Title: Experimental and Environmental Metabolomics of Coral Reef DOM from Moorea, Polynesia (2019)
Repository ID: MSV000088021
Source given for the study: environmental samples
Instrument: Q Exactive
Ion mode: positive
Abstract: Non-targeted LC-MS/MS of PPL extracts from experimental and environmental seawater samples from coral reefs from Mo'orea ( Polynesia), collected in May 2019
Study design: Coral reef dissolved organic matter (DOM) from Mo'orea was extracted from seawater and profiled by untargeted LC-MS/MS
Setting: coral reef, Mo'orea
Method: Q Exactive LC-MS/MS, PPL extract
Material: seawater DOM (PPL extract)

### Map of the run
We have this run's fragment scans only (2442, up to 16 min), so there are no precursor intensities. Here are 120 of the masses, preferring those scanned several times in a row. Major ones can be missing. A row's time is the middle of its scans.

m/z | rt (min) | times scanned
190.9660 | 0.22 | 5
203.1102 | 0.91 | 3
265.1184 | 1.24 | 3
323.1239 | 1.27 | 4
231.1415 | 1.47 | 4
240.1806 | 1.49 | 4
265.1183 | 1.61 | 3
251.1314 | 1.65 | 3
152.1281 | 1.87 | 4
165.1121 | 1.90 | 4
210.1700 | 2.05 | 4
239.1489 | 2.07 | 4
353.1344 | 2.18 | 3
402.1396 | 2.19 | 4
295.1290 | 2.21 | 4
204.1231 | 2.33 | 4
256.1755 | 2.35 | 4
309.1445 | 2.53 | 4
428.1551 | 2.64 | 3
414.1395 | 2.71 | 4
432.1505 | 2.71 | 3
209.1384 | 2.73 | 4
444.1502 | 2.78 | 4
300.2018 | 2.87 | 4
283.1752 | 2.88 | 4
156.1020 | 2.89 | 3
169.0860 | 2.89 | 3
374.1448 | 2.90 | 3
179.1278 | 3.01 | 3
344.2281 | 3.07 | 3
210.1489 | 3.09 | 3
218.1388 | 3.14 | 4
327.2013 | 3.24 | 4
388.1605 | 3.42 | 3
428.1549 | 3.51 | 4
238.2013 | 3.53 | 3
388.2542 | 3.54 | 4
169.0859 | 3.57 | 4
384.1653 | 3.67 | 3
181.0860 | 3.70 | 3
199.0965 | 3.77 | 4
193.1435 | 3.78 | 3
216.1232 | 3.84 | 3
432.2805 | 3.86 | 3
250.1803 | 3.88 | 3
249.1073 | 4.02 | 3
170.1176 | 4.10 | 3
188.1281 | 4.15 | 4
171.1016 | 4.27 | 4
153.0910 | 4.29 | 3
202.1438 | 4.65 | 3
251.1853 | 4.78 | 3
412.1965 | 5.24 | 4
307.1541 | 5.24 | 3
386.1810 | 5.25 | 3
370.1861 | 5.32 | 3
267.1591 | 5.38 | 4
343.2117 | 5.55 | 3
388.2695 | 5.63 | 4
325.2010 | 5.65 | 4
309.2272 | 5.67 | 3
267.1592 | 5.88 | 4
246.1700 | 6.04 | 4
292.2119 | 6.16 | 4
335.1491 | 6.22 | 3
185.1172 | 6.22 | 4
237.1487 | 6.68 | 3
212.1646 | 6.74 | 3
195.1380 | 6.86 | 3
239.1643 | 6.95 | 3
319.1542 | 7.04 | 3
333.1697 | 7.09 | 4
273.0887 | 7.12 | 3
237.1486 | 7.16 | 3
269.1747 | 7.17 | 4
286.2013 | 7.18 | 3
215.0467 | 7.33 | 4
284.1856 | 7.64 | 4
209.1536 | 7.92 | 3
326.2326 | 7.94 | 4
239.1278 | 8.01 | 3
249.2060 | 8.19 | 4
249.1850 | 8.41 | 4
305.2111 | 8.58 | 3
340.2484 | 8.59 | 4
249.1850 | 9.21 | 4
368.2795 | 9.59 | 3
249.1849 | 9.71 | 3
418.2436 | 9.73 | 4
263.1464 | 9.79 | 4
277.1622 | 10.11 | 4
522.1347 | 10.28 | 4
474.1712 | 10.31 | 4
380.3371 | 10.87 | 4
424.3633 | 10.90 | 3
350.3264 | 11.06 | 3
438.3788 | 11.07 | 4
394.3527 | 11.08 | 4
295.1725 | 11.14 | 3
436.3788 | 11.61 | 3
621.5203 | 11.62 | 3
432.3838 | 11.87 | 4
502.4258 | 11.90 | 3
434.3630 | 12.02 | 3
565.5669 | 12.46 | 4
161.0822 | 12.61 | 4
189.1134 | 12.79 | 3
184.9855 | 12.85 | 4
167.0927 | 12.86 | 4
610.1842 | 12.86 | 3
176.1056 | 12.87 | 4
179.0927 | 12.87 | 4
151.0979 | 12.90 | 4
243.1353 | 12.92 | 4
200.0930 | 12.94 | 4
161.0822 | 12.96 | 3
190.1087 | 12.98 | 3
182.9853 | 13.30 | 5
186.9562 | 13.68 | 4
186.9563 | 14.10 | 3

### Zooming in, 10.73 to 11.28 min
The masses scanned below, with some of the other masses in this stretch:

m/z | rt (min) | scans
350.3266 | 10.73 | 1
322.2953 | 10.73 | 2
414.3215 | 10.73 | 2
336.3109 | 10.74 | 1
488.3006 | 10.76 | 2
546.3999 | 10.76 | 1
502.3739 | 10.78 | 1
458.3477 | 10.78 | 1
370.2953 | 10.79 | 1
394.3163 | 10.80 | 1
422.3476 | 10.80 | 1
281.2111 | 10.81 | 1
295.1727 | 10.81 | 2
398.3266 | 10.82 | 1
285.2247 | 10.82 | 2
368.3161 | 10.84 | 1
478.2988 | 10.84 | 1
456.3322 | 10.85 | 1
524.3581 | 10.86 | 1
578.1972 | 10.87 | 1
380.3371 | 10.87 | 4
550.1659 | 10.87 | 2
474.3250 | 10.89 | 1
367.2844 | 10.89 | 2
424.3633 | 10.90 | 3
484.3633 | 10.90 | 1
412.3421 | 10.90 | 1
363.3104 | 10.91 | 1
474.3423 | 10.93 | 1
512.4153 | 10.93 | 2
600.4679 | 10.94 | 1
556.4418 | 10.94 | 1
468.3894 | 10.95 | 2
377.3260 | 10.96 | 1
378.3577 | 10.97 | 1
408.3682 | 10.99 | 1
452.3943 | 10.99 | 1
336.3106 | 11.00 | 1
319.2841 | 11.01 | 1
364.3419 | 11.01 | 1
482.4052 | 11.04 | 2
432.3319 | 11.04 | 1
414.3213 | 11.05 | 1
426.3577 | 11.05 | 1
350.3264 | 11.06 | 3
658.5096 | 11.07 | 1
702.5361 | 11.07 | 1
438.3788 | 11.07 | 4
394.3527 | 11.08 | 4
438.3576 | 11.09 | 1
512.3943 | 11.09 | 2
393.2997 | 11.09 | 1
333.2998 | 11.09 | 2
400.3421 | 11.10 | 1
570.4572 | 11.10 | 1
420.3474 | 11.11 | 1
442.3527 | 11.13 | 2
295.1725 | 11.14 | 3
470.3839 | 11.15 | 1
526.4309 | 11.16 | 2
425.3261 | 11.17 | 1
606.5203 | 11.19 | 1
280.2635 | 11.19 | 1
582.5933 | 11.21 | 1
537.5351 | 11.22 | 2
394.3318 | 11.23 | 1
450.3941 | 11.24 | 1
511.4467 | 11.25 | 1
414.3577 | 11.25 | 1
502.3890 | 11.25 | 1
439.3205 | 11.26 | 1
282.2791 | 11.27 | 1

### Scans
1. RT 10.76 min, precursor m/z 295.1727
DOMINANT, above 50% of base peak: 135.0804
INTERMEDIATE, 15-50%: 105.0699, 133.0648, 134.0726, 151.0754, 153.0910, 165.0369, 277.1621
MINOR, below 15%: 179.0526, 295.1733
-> The ion is C17H27O2S+.
Fragment ions: m/z 295.1733 C17H27O2S+ (precursor); m/z 277.1621 C17H25OS+ (loss of H2O); m/z 179.0526 C10H11OS+; m/z 165.0369 C9H9OS+; m/z 153.0910 C9H13O2+; m/z 151.0754 C9H11O2+; m/z 135.0804 C9H11O+; m/z 134.0726 C9H10O+•; m/z 133.0648 C9H9O+; m/z 105.0699 C8H9+

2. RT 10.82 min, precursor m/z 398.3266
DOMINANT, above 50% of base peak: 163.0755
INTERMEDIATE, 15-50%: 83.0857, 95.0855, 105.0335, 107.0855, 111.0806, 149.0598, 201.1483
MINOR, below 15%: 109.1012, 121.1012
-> Tentative composition C23H44NO4+.
Fragment ions: m/z 201.1483 C11H21O3+; m/z 163.0755 C10H11O2+; m/z 149.0598 C9H9O2+; m/z 121.1012 C9H13+; m/z 111.0806 C7H11O+; m/z 109.1012 C8H13+; m/z 107.0855 C8H11+; m/z 105.0335 C7H5O+; m/z 95.0855 C7H11+; m/z 83.0857 C6H11+

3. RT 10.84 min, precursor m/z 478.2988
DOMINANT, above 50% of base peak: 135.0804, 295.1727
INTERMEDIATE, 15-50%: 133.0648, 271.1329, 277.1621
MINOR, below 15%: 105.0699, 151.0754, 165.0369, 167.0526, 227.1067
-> Tentative composition C27H44NO4S+.
Fragment ions: m/z 295.1727 C17H27O2S+; m/z 277.1621 C17H25OS+; m/z 271.1329 C17H19O3+; m/z 227.1067 C15H15O2+; m/z 167.0526 C9H11OS+; m/z 165.0369 C9H9OS+; m/z 151.0754 C9H11O2+; m/z 135.0804 C9H11O+; m/z 133.0648 C9H9O+; m/z 105.0699 C8H9+

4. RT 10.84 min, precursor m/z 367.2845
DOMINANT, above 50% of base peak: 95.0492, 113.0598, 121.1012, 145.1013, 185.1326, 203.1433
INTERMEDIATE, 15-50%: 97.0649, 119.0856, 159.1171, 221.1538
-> The ion is C22H39O4+.
Fragment ions: m/z 221.1538 C14H21O2+; m/z 185.1326 C14H17+; m/z 159.1171 C12H15+; m/z 145.1013 C11H13+; m/z 121.1012 C9H13+; m/z 119.0856 C9H11+; m/z 113.0598 C6H9O2+; m/z 97.0649 C6H9O+; m/z 95.0492 C6H7O+

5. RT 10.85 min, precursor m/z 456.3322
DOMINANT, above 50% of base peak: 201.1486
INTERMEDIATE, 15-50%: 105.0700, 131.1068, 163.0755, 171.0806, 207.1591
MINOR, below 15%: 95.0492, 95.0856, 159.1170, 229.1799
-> The ion is C25H46NO6+.
Fragment ions: m/z 229.1799 C13H25O3+; m/z 207.1591 C10H23O4+; m/z 201.1486 C11H21O3+; m/z 171.0806 C12H11O+; m/z 163.0755 C10H11O2+; m/z 159.1170 C12H15+; m/z 131.1068 C7H15O2+; m/z 105.0700 C8H9+; m/z 95.0856 C7H11+; m/z 95.0492 C6H7O+

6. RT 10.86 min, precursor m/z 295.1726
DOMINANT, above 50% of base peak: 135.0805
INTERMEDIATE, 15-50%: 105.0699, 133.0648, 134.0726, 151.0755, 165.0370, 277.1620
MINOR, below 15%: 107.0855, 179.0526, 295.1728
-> Tentative composition C17H27O2S+.
Fragment ions: m/z 295.1728 C17H27O2S+ (precursor); m/z 277.1620 C17H25OS+ (loss of H2O); m/z 179.0526 C10H11OS+; m/z 165.0370 C9H9OS+; m/z 151.0755 C9H11O2+; m/z 135.0805 C9H11O+; m/z 134.0726 C9H10O+•; m/z 133.0648 C9H9O+; m/z 107.0855 C8H11+; m/z 105.0699 C8H9+

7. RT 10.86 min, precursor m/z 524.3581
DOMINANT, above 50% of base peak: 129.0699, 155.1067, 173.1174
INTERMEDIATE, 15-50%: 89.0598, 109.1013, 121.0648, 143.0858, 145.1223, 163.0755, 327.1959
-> The ion is C29H50NO7+. This scan alone may not settle the call.
Fragment ions: m/z 173.1174 C9H17O3+; m/z 163.0755 C10H11O2+; m/z 155.1067 C9H15O2+; m/z 145.1223 C8H17O2+; m/z 143.0858 C11H11+; m/z 129.0699 C10H9+; m/z 121.0648 C8H9O+; m/z 109.1013 C8H13+

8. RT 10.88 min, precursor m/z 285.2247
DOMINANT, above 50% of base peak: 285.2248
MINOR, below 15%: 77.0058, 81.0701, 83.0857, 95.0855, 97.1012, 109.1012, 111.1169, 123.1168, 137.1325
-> Likely formula C17H32OS ([M+H]+, ion C17H33OS+).
Fragment ions: m/z 285.2248 C17H33OS+ (precursor); m/z 137.1325 C10H17+; m/z 123.1168 C9H15+; m/z 111.1169 C8H15+; m/z 109.1012 C8H13+; m/z 97.1012 C7H13+; m/z 95.0855 C7H11+; m/z 83.0857 C6H11+; m/z 81.0701 C6H9+; m/z 77.0058 C2H5OS+

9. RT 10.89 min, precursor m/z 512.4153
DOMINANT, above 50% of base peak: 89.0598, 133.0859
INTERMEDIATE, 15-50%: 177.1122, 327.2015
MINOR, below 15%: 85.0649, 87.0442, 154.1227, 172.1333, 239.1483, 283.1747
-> Likely formula C26H54O8 ([M+NH4]+, ion C26H58NO8+). Likely class: Organooxygen compounds.
Fragment ions: m/z 327.2015 C14H31O8+; m/z 239.1483 C10H23O6+; m/z 177.1122 C8H17O4+; m/z 172.1333 C9H18NO2+; m/z 154.1227 C9H16NO+; m/z 133.0859 C6H13O3+; m/z 89.0598 C4H9O2+; m/z 85.0649 C5H9O+

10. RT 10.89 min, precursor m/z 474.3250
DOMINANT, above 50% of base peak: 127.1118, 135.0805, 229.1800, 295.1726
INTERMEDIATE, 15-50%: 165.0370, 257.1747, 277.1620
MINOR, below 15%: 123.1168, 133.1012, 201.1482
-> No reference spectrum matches. Candidate ion formulas, none certain: C25H48NO5S+, score 0.27. Small ions: 135.0805 C9H11O+, 133.1012 C10H13+, 127.1118 C8H15O+, 123.1168 C9H15+.

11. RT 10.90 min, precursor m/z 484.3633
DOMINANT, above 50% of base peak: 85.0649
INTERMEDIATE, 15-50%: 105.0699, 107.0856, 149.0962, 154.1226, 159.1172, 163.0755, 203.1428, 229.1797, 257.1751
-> Tentative composition C27H50NO6+.
Fragment ions: m/z 257.1751 C14H25O4+; m/z 229.1797 C13H25O3+; m/z 203.1428 C14H19O+; m/z 163.0755 C10H11O2+; m/z 159.1172 C12H15+; m/z 154.1226 C9H16NO+; m/z 149.0962 C10H13O+; m/z 107.0856 C8H11+; m/z 105.0699 C8H9+; m/z 85.0649 C5H9O+

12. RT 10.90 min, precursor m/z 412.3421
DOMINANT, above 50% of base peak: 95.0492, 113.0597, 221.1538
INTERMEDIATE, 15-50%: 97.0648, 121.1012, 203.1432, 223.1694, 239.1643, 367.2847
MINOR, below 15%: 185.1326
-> The ion is C24H46NO4+.
Fragment ions: m/z 367.2847 C22H39O4+ (loss of C2H7N); m/z 239.1643 C14H23O3+; m/z 223.1694 C14H23O2+; m/z 221.1538 C14H21O2+; m/z 203.1432 C14H19O+; m/z 185.1326 C14H17+; m/z 121.1012 C9H13+; m/z 113.0597 C6H9O2+; m/z 97.0648 C6H9O+; m/z 95.0492 C6H7O+

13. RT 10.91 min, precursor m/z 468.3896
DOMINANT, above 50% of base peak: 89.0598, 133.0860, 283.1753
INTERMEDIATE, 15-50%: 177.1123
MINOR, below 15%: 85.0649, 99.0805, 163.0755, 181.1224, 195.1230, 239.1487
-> Likely formula C24H50O7 ([M+NH4]+, ion C24H54NO7+). Likely class: Organooxygen compounds.
Possible structures for C24H50O7 [M+NH4]+ (probability): Hexaethylene glycol monododecyl ether, CCCCCCCCCCCCOCCOCCOCCOCCOCCOCCO (0.38); CCCCCCCCCCC(C)OCCOCCOCCOCCOCCOCCO (in silico) (0.05); other (0.57)
Fragment ions: m/z 283.1753 C12H27O7+; m/z 239.1487 C10H23O6+; m/z 195.1230 C8H19O5+; m/z 181.1224 C11H17O2+; m/z 163.0755 C10H11O2+; m/z 99.0805 C6H11O+; m/z 85.0649 C5H9O+

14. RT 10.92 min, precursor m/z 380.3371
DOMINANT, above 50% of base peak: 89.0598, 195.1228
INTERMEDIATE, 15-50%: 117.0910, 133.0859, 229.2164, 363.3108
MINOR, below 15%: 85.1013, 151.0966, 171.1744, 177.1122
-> Likely 3,6,9,12-Tetraoxatetracosan-1-ol, CCCCCCCCCCCCOCCOCCOCCOCCO or a close isomer (C20H42O5, [M+NH4]+). Likely class: Organooxygen compounds.
Fragment ions: m/z 363.3108 C20H43O5+ (loss of NH3); m/z 195.1228 C8H19O5+; m/z 171.1744 C11H23O+; m/z 151.0966 C6H15O4+; m/z 117.0910 C6H13O2+; m/z 85.1013 C6H13+

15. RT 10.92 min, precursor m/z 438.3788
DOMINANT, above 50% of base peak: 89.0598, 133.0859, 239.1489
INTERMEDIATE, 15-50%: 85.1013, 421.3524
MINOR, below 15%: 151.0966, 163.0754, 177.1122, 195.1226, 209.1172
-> Likely formula C23H48O6 ([M+NH4]+, ion C23H52NO6+). Likely class: Organooxygen compounds.
Fragment ions: m/z 421.3524 C23H49O6+ (loss of NH3); m/z 239.1489 C10H23O6+; m/z 195.1226 C8H19O5+; m/z 151.0966 C6H15O4+; m/z 85.1013 C6H13+

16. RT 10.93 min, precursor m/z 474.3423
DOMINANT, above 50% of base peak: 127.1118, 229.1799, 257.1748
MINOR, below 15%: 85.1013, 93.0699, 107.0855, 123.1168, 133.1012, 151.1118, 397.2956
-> Tentative composition C25H48NO7+.
Fragment ions: m/z 397.2956 C23H41O5+ (loss of C2H7NO2); m/z 257.1748 C14H25O4+; m/z 229.1799 C13H25O3+; m/z 151.1118 C10H15O+; m/z 133.1012 C10H13+; m/z 127.1118 C8H15O+; m/z 123.1168 C9H15+; m/z 107.0855 C8H11+; m/z 93.0699 C7H9+; m/z 85.1013 C6H13+

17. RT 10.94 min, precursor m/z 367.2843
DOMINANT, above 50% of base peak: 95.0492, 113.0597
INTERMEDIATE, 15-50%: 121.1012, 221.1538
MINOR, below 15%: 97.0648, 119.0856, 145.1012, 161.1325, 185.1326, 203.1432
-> The ion is C22H39O4+.
Fragment ions: m/z 221.1538 C14H21O2+; m/z 185.1326 C14H17+; m/z 161.1325 C12H17+; m/z 145.1012 C11H13+; m/z 121.1012 C9H13+; m/z 119.0856 C9H11+; m/z 113.0597 C6H9O2+; m/z 97.0648 C6H9O+; m/z 95.0492 C6H7O+

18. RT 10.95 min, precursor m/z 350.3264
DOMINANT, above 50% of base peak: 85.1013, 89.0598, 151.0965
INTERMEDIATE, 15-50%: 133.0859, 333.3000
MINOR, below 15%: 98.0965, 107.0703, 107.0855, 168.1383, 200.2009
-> Tentatively 2-[2-(2-tridecoxyethoxy)ethoxy]ethanol, CCCCCCCCCCCCCOCCOCCOCCO or a related isomer (C19H40O4, [M+NH4]+). Likely class: Organooxygen compounds.
Fragment ions: m/z 333.3000 C19H41O4+ (loss of NH3); m/z 151.0965 C6H15O4+; m/z 107.0703 C4H11O3+; m/z 85.1013 C6H13+

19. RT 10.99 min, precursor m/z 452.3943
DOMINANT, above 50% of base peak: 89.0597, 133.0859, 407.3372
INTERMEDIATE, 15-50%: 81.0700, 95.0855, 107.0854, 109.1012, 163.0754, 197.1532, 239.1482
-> The ion is C24H54NO6+. Likely class: Organooxygen compounds.
Fragment ions: m/z 407.3372 C22H47O6+ (loss of C2H7N); m/z 239.1482 C10H23O6+; m/z 197.1532 C12H21O2+; m/z 109.1012 C8H13+; m/z 107.0854 C8H11+; m/z 95.0855 C7H11+; m/z 81.0700 C6H9+

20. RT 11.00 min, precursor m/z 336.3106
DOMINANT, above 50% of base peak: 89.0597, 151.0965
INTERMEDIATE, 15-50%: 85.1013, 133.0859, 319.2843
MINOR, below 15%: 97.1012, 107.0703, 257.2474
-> Likely Triethylene Glycol Monododecyl Ether, CCCCCCCCCCCCOCCOCCOCCO or a close isomer (C18H38O4, [M+NH4]+). Likely class: Organooxygen compounds.
Fragment ions: m/z 319.2843 C18H39O4+ (loss of NH3); m/z 151.0965 C6H15O4+; m/z 107.0703 C4H11O3+; m/z 85.1013 C6H13+

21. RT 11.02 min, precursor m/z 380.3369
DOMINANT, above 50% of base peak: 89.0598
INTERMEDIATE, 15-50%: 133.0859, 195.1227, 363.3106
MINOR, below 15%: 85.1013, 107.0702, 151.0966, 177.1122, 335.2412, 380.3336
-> Likely 3,6,9,12-Tetraoxatetracosan-1-ol, CCCCCCCCCCCCOCCOCCOCCOCCO or a close isomer (C20H42O5, [M+NH4]+). Likely class: Organooxygen compounds.
Fragment ions: m/z 380.3336 C20H46NO5+ (precursor); m/z 363.3106 C20H43O5+ (loss of NH3); m/z 195.1227 C8H19O5+; m/z 151.0966 C6H15O4+; m/z 107.0702 C4H11O3+; m/z 85.1013 C6H13+

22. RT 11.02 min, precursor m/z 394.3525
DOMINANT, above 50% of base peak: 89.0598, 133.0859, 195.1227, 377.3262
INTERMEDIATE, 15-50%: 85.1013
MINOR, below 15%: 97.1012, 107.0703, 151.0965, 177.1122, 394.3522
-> Likely formula C21H44O5 ([M+NH4]+, ion C21H48NO5+). Likely class: Organooxygen compounds.
Possible structures for C21H44O5 [M+NH4]+ (probability): 2-[2-[2-(2-tridecoxyethoxy)ethoxy]ethoxy]ethanol, CCCCCCCCCCCCCOCCOCCOCCOCCO (0.13); 2-[2-[2-(2-tridecan-7-yloxyethoxy)ethoxy]ethoxy]ethanol, CCCCCCC(CCCCCC)OCCOCCOCCOCCO (0.06); CCCCCCCCCCCC(C)OCCOCCOCCOCCO (in silico) (0.04); other (0.77)
Fragment ions: m/z 394.3522 C21H48NO5+ (precursor); m/z 377.3262 C21H45O5+ (loss of NH3); m/z 195.1227 C8H19O5+; m/z 151.0965 C6H15O4+; m/z 107.0703 C4H11O3+; m/z 85.1013 C6H13+

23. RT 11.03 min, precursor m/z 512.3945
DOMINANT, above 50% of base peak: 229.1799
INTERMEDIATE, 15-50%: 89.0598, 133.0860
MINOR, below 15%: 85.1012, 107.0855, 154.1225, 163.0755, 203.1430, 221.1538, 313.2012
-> Likely formula C29H50O6 ([M+NH4]+, ion C29H54NO6+).
Fragment ions: m/z 313.2012 C17H29O5+; m/z 229.1799 C13H25O3+; m/z 221.1538 C14H21O2+; m/z 203.1430 C14H19O+; m/z 163.0755 C10H11O2+; m/z 154.1225 C9H16NO+; m/z 107.0855 C8H11+; m/z 85.1012 C6H13+

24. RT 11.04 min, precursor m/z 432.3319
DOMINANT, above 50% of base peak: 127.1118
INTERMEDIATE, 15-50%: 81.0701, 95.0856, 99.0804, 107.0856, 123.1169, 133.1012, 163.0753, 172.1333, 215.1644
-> The ion is C23H46NO6+. This ion alone may not settle the call.
Fragment ions: m/z 215.1644 C12H23O3+; m/z 172.1333 C9H18NO2+; m/z 163.0753 C10H11O2+; m/z 133.1012 C10H13+; m/z 127.1118 C8H15O+; m/z 123.1169 C9H15+; m/z 107.0856 C8H11+; m/z 99.0804 C6H11O+; m/z 95.0856 C7H11+; m/z 81.0701 C6H9+

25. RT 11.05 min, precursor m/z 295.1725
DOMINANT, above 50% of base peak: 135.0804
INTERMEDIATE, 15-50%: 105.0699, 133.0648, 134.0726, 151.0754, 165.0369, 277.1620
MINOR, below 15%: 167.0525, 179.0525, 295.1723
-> Tentative composition C17H27O2S+.
Fragment ions: m/z 295.1723 C17H27O2S+ (precursor); m/z 277.1620 C17H25OS+ (loss of H2O); m/z 179.0525 C10H11OS+; m/z 167.0525 C9H11OS+; m/z 165.0369 C9H9OS+; m/z 151.0754 C9H11O2+; m/z 135.0804 C9H11O+; m/z 134.0726 C9H10O+•; m/z 133.0648 C9H9O+; m/z 105.0699 C8H9+

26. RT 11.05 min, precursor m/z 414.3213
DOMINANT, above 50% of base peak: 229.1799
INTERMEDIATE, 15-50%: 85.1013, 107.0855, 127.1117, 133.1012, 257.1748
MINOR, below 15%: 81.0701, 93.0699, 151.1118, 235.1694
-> The ion is C23H44NO5+.
Fragment ions: m/z 257.1748 C14H25O4+; m/z 229.1799 C13H25O3+; m/z 151.1118 C10H15O+; m/z 133.1012 C10H13+; m/z 127.1117 C8H15O+; m/z 107.0855 C8H11+; m/z 93.0699 C7H9+; m/z 85.1013 C6H13+; m/z 81.0701 C6H9+

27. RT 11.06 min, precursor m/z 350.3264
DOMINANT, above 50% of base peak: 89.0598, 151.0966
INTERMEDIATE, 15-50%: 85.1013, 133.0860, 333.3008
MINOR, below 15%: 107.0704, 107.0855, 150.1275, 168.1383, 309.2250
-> Tentatively 2-[2-(2-tridecoxyethoxy)ethoxy]ethanol, CCCCCCCCCCCCCOCCOCCOCCO or a related isomer (C19H40O4, [M+NH4]+). Likely class: Organooxygen compounds.
Fragment ions: m/z 333.3008 C19H41O4+ (loss of NH3); m/z 151.0966 C6H15O4+; m/z 107.0704 C4H11O3+; m/z 85.1013 C6H13+

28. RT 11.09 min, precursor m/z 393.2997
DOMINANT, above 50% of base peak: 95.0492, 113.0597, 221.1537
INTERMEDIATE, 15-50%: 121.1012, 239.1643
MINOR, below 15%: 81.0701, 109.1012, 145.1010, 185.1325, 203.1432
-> The ion is C24H41O4+.
Fragment ions: m/z 239.1643 C14H23O3+; m/z 221.1537 C14H21O2+; m/z 203.1432 C14H19O+; m/z 185.1325 C14H17+; m/z 145.1010 C11H13+; m/z 121.1012 C9H13+; m/z 113.0597 C6H9O2+; m/z 109.1012 C8H13+; m/z 95.0492 C6H7O+; m/z 81.0701 C6H9+

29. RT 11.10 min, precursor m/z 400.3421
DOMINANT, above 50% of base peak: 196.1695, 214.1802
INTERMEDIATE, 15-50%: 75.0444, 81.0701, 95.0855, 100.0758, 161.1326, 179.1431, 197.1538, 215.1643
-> The ion is C23H46NO4+.
Fragment ions: m/z 215.1643 C12H23O3+; m/z 214.1802 C12H24NO2+; m/z 197.1538 C12H21O2+; m/z 196.1695 C12H22NO+; m/z 179.1431 C12H19O+; m/z 161.1326 C12H17+; m/z 100.0758 C5H10NO+; m/z 95.0855 C7H11+; m/z 81.0701 C6H9+; m/z 75.0444 C3H7O2+

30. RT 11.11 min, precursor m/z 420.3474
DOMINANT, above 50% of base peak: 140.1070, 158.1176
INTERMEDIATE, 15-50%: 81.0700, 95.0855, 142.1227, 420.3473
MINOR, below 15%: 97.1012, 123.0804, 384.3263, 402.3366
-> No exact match. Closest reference: FA 18:2 amide of gamma-aminobutyric acid ([M+H]+ 366.3003), shifted by +54.0470 (+C4H6). Likely C26H45NO3, observed as [M+H]+. The link is tentative.
Fragment ions: m/z 420.3473 C26H46NO3+ (precursor); m/z 158.1176 C8H16NO2+; m/z 140.1070 C8H14NO+; m/z 97.1012 C7H13+; m/z 95.0855 C7H11+; m/z 81.0700 C6H9+

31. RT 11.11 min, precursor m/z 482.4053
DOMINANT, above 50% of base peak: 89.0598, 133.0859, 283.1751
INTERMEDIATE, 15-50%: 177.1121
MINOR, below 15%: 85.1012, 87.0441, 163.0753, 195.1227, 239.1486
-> Likely formula C25H52O7 ([M+NH4]+, ion C25H56NO7+). Likely class: Organooxygen compounds.
Possible structures for C25H52O7 [M+NH4]+ (probability): CCCCCCCCCCCCCOCCOCCOCCOCCOCCOCCO (0.27); CCCCCCCCCCCC(C)OCCOCCOCCOCCOCCOCCO (in silico) (0.08); other (0.65)
Fragment ions: m/z 283.1751 C12H27O7+; m/z 239.1486 C10H23O6+; m/z 195.1227 C8H19O5+

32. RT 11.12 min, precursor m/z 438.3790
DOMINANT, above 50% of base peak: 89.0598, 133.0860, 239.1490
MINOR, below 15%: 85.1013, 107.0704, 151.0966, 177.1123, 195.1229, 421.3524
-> Likely formula C23H48O6 ([M+NH4]+, ion C23H52NO6+). Likely class: Organooxygen compounds.
Possible structures for C23H48O6 [M+NH4]+ (probability): 2-[2-[2-[2-(2-tridecoxyethoxy)ethoxy]ethoxy]ethoxy]ethanol, CCCCCCCCCCCCCOCCOCCOCCOCCOCCO (0.20); CCCCCCCCCCCC(C)OCCOCCOCCOCCOCCO (in silico) (0.11); other (0.69)
Fragment ions: m/z 239.1490 C10H23O6+; m/z 195.1229 C8H19O5+; m/z 151.0966 C6H15O4+; m/z 85.1013 C6H13+

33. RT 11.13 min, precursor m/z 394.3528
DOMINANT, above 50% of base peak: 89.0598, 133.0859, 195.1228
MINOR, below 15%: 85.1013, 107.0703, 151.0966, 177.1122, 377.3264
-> Likely formula C21H44O5 ([M+NH4]+, ion C21H48NO5+). Likely class: Organooxygen compounds.
Possible structures for C21H44O5 [M+NH4]+ (probability): 2-[2-[2-(2-tridecoxyethoxy)ethoxy]ethoxy]ethanol, CCCCCCCCCCCCCOCCOCCOCCOCCO (0.13); 2-[2-[2-(2-tridecan-7-yloxyethoxy)ethoxy]ethoxy]ethanol, CCCCCCC(CCCCCC)OCCOCCOCCOCCO (0.06); CCCCCCCCCCCC(C)OCCOCCOCCOCCO (in silico) (0.04); other (0.77)
Fragment ions: m/z 377.3264 C21H45O5+ (loss of NH3); m/z 195.1228 C8H19O5+; m/z 151.0966 C6H15O4+; m/z 107.0703 C4H11O3+; m/z 85.1013 C6H13+

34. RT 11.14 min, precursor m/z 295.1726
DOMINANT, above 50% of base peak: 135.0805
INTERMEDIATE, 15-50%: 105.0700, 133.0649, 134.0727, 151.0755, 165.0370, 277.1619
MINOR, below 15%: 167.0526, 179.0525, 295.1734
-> Tentative composition C17H27O2S+.
Fragment ions: m/z 295.1734 C17H27O2S+ (precursor); m/z 277.1619 C17H25OS+ (loss of H2O); m/z 179.0525 C10H11OS+; m/z 167.0526 C9H11OS+; m/z 165.0370 C9H9OS+; m/z 151.0755 C9H11O2+; m/z 135.0805 C9H11O+; m/z 134.0727 C9H10O+•; m/z 133.0649 C9H9O+; m/z 105.0700 C8H9+

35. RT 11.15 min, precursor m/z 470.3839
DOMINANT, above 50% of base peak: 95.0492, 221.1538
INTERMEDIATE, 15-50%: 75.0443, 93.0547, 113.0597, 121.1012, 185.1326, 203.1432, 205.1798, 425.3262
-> The ion is C27H52NO5+.
Fragment ions: m/z 425.3262 C25H45O5+ (loss of C2H7N); m/z 221.1538 C14H21O2+; m/z 205.1798 C11H25O3+; m/z 203.1432 C14H19O+; m/z 185.1326 C14H17+; m/z 121.1012 C9H13+; m/z 113.0597 C6H9O2+; m/z 95.0492 C6H7O+; m/z 93.0547 C3H9O3+; m/z 75.0443 C3H7O2+

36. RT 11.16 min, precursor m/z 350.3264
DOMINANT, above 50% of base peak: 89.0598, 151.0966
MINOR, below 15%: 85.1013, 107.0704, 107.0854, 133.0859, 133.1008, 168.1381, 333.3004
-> Likely formula C19H40O4 ([M+NH4]+, ion C19H44NO4+). Likely class: Organooxygen compounds.
Possible structures for C19H40O4 [M+NH4]+ (probability): 2-[2-(2-tridecoxyethoxy)ethoxy]ethanol, CCCCCCCCCCCCCOCCOCCOCCO (0.50); 2-[2-(2-tridecan-2-yloxyethoxy)ethoxy]ethanol, CCCCCCCCCCCC(C)OCCOCCOCCO (0.09); other (0.41)
Fragment ions: m/z 151.0966 C6H15O4+; m/z 107.0704 C4H11O3+; m/z 85.1013 C6H13+

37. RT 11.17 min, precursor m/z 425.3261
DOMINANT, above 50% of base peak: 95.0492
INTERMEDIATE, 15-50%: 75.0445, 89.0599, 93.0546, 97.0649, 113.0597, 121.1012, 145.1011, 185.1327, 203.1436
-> Tentative composition C25H45O5+.
Fragment ions: m/z 203.1436 C14H19O+; m/z 185.1327 C14H17+; m/z 145.1011 C11H13+; m/z 121.1012 C9H13+; m/z 113.0597 C6H9O2+; m/z 97.0649 C6H9O+; m/z 95.0492 C6H7O+; m/z 93.0546 C3H9O3+; m/z 75.0445 C3H7O2+

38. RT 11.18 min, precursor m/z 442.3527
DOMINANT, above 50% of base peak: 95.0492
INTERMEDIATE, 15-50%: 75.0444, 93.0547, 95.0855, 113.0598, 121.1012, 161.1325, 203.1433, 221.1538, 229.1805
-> The ion is C25H48NO5+.
Fragment ions: m/z 229.1805 C13H25O3+; m/z 221.1538 C14H21O2+; m/z 203.1433 C14H19O+; m/z 161.1325 C12H17+; m/z 121.1012 C9H13+; m/z 113.0598 C6H9O2+; m/z 95.0855 C7H11+; m/z 95.0492 C6H7O+; m/z 93.0547 C3H9O3+; m/z 75.0444 C3H7O2+

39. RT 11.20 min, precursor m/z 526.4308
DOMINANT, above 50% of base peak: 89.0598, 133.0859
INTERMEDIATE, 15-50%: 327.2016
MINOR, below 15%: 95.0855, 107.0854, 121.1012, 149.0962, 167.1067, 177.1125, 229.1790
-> Likely formula C27H56O8 ([M+NH4]+, ion C27H60NO8+). Likely class: Organooxygen compounds. This scan alone may not settle the call.
Possible structures for C27H56O8 [M+NH4]+ (probability): CCCCCCCCCCOCCOCCOCCOCCOCCOCCOCCOC(C)C (0.10); other (0.90)
Fragment ions: m/z 327.2016 C14H31O8+; m/z 229.1790 C13H25O3+; m/z 167.1067 C10H15O2+; m/z 149.0962 C10H13O+; m/z 121.1012 C9H13+; m/z 107.0854 C8H11+; m/z 95.0855 C7H11+

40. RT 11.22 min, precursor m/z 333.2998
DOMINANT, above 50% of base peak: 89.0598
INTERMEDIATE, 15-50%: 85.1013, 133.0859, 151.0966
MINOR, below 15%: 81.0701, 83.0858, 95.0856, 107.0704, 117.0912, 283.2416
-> This mass peaks at the same time as that of scan 18, and together they fit one molecule, C19H40O4, as [M+NH4]+ there and [M+H]+ here. Tentatively 2-[2-(2-tridecoxyethoxy)ethoxy]ethanol, CCCCCCCCCCCCCOCCOCCOCCO or a related isomer (C19H40O4, [M+H]+). Likely class: Organooxygen compounds.
Fragment ions: m/z 151.0966 C6H15O4+; m/z 107.0704 C4H11O3+; m/z 85.1013 C6H13+

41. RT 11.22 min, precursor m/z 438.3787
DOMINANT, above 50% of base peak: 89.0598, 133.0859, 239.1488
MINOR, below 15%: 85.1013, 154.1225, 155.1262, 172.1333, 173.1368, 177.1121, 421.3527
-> Likely formula C23H48O6 ([M+NH4]+, ion C23H52NO6+). Likely class: Organooxygen compounds.
Fragment ions: m/z 421.3527 C23H49O6+ (loss of NH3); m/z 239.1488 C10H23O6+; m/z 172.1333 C9H18NO2+; m/z 154.1225 C9H16NO+; m/z 85.1013 C6H13+

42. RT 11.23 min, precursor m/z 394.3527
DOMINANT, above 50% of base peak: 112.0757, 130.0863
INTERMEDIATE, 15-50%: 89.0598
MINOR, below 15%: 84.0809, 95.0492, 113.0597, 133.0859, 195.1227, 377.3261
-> Tentative composition C21H48NO5+.
Fragment ions: m/z 377.3261 C21H45O5+ (loss of NH3); m/z 195.1227 C8H19O5+

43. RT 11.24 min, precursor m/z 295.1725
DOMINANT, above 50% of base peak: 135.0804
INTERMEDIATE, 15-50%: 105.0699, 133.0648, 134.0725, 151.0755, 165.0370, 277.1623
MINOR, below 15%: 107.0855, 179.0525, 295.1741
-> Tentative composition C17H27O2S+.
Fragment ions: m/z 295.1741 C17H27O2S+ (precursor); m/z 277.1623 C17H25OS+ (loss of H2O); m/z 179.0525 C10H11OS+; m/z 165.0370 C9H9OS+; m/z 151.0755 C9H11O2+; m/z 135.0804 C9H11O+; m/z 134.0725 C9H10O+•; m/z 133.0648 C9H9O+; m/z 107.0855 C8H11+; m/z 105.0699 C8H9+

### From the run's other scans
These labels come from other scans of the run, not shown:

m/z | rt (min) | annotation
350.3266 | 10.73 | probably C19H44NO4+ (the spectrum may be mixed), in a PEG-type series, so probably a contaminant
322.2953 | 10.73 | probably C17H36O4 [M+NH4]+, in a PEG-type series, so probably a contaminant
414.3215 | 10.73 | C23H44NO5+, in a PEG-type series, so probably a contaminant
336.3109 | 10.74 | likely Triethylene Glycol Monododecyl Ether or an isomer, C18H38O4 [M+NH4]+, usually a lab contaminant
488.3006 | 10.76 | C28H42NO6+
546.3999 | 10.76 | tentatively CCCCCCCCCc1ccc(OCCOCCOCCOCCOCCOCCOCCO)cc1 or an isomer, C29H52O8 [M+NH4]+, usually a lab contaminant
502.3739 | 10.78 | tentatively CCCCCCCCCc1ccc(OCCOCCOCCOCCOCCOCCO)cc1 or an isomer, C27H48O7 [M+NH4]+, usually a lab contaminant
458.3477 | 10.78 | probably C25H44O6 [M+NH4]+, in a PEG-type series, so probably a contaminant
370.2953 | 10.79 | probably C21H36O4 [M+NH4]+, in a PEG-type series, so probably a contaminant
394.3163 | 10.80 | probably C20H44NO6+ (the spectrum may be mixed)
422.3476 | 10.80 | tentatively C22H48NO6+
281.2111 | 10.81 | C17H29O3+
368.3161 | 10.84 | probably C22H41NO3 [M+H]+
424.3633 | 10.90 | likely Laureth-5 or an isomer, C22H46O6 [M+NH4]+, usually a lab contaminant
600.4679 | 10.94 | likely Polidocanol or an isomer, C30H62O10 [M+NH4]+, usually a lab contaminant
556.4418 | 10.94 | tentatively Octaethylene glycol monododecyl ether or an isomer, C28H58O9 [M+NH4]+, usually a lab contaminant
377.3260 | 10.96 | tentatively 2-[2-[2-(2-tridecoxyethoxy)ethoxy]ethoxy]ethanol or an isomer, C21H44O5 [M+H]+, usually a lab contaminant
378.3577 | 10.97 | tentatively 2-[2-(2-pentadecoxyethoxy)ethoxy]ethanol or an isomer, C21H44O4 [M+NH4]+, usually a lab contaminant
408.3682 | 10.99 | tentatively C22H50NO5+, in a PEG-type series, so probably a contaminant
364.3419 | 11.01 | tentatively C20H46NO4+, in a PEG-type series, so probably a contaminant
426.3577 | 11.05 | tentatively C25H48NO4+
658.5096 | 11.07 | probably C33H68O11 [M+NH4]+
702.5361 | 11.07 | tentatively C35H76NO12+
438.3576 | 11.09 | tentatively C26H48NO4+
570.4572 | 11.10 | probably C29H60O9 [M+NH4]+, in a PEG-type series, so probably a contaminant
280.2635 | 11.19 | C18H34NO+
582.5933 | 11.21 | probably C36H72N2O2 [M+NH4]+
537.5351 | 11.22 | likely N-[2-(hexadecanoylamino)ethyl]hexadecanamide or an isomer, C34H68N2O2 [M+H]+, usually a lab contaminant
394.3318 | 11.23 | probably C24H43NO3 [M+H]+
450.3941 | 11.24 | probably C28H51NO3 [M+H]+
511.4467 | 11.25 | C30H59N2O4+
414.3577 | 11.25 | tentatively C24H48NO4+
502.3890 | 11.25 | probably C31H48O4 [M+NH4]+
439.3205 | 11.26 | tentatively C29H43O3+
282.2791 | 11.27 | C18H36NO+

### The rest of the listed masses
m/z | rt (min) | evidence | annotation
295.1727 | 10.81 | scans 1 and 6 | C17H27O2S+
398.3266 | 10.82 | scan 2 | tentatively C23H44NO4+
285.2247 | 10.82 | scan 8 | probably C17H32OS [M+H]+
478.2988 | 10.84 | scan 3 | tentatively C27H44NO4S+
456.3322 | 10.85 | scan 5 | C25H46NO6+
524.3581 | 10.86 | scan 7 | probably C29H50NO7+
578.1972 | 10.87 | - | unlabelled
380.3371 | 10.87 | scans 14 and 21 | likely 3,6,9,12-Tetraoxatetracosan-1-ol or an isomer, C20H42O5 [M+NH4]+, usually a lab contaminant
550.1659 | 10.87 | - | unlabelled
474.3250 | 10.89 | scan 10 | unlabelled
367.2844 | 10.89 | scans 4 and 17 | C22H39O4+
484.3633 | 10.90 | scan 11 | tentatively C27H50NO6+
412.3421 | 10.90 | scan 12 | C24H46NO4+
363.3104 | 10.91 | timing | probably [M+H]+ of the molecule that gives 380.3371 (likely 3,6,9,12-Tetraoxatetracosan-1-ol or an isomer), usually a lab contaminant
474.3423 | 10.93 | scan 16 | tentatively C25H48NO7+
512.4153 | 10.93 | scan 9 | probably C26H54O8 [M+NH4]+, in a PEG-type series, so probably a contaminant
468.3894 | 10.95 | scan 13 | probably C24H50O7 [M+NH4]+, in a PEG-type series, so probably a contaminant
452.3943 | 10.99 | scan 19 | C24H54NO6+, in a PEG-type series, so probably a contaminant
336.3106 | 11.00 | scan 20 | likely Triethylene Glycol Monododecyl Ether or an isomer, C18H38O4 [M+NH4]+, usually a lab contaminant
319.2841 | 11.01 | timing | probably [M+H]+ of the molecule that gives 336.3106 (likely Triethylene Glycol Monododecyl Ether or an isomer), usually a lab contaminant
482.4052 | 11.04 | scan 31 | probably C25H52O7 [M+NH4]+, in a PEG-type series, so probably a contaminant
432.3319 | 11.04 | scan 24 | probably C23H46NO6+
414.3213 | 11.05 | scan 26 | C23H44NO5+, in a PEG-type series, so probably a contaminant
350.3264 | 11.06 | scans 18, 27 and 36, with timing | probably [M+NH4]+ of the molecule that gives 333.2998 (tentatively 2-[2-(2-tridecoxyethoxy)ethoxy]ethanol or an isomer), usually a lab contaminant
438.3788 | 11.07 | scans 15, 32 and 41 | probably C23H48O6 [M+NH4]+, in a PEG-type series, so probably a contaminant
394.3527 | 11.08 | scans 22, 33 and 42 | probably C21H44O5 [M+NH4]+, in a PEG-type series, so probably a contaminant
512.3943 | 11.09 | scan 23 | probably C29H50O6 [M+NH4]+
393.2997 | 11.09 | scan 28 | C24H41O4+
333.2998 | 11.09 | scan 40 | tentatively 2-[2-(2-tridecoxyethoxy)ethoxy]ethanol or an isomer, C19H40O4 [M+H]+, usually a lab contaminant
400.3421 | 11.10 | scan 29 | C23H46NO4+
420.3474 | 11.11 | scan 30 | probably C26H45NO3 [M+H]+
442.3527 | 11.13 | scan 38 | C25H48NO5+
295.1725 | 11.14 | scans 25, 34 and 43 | tentatively C17H27O2S+
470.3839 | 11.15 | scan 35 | C27H52NO5+
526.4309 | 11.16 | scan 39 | probably C27H56O8 [M+NH4]+, in a PEG-type series, so probably a contaminant
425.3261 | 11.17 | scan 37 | tentatively C25H45O5+
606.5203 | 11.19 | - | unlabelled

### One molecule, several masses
- At 10.87 min, 2 masses probably come from one molecule, likely 3,6,9,12-Tetraoxatetracosan-1-ol or an isomer (C20H42O5), usually a lab contaminant: 380.3371 [M+NH4]+ and 363.3104 [M+H]+.
- At 11.00 min, 2 masses probably come from one molecule, likely Triethylene Glycol Monododecyl Ether or an isomer (C18H38O4), usually a lab contaminant: 336.3106 [M+NH4]+ and 319.2841 [M+H]+.
- At 11.09 min, 2 masses probably come from one molecule, tentatively 2-[2-(2-tridecoxyethoxy)ethoxy]ethanol or an isomer (C19H40O4), usually a lab contaminant: 333.2998 [M+H]+ and 350.3264 [M+NH4]+.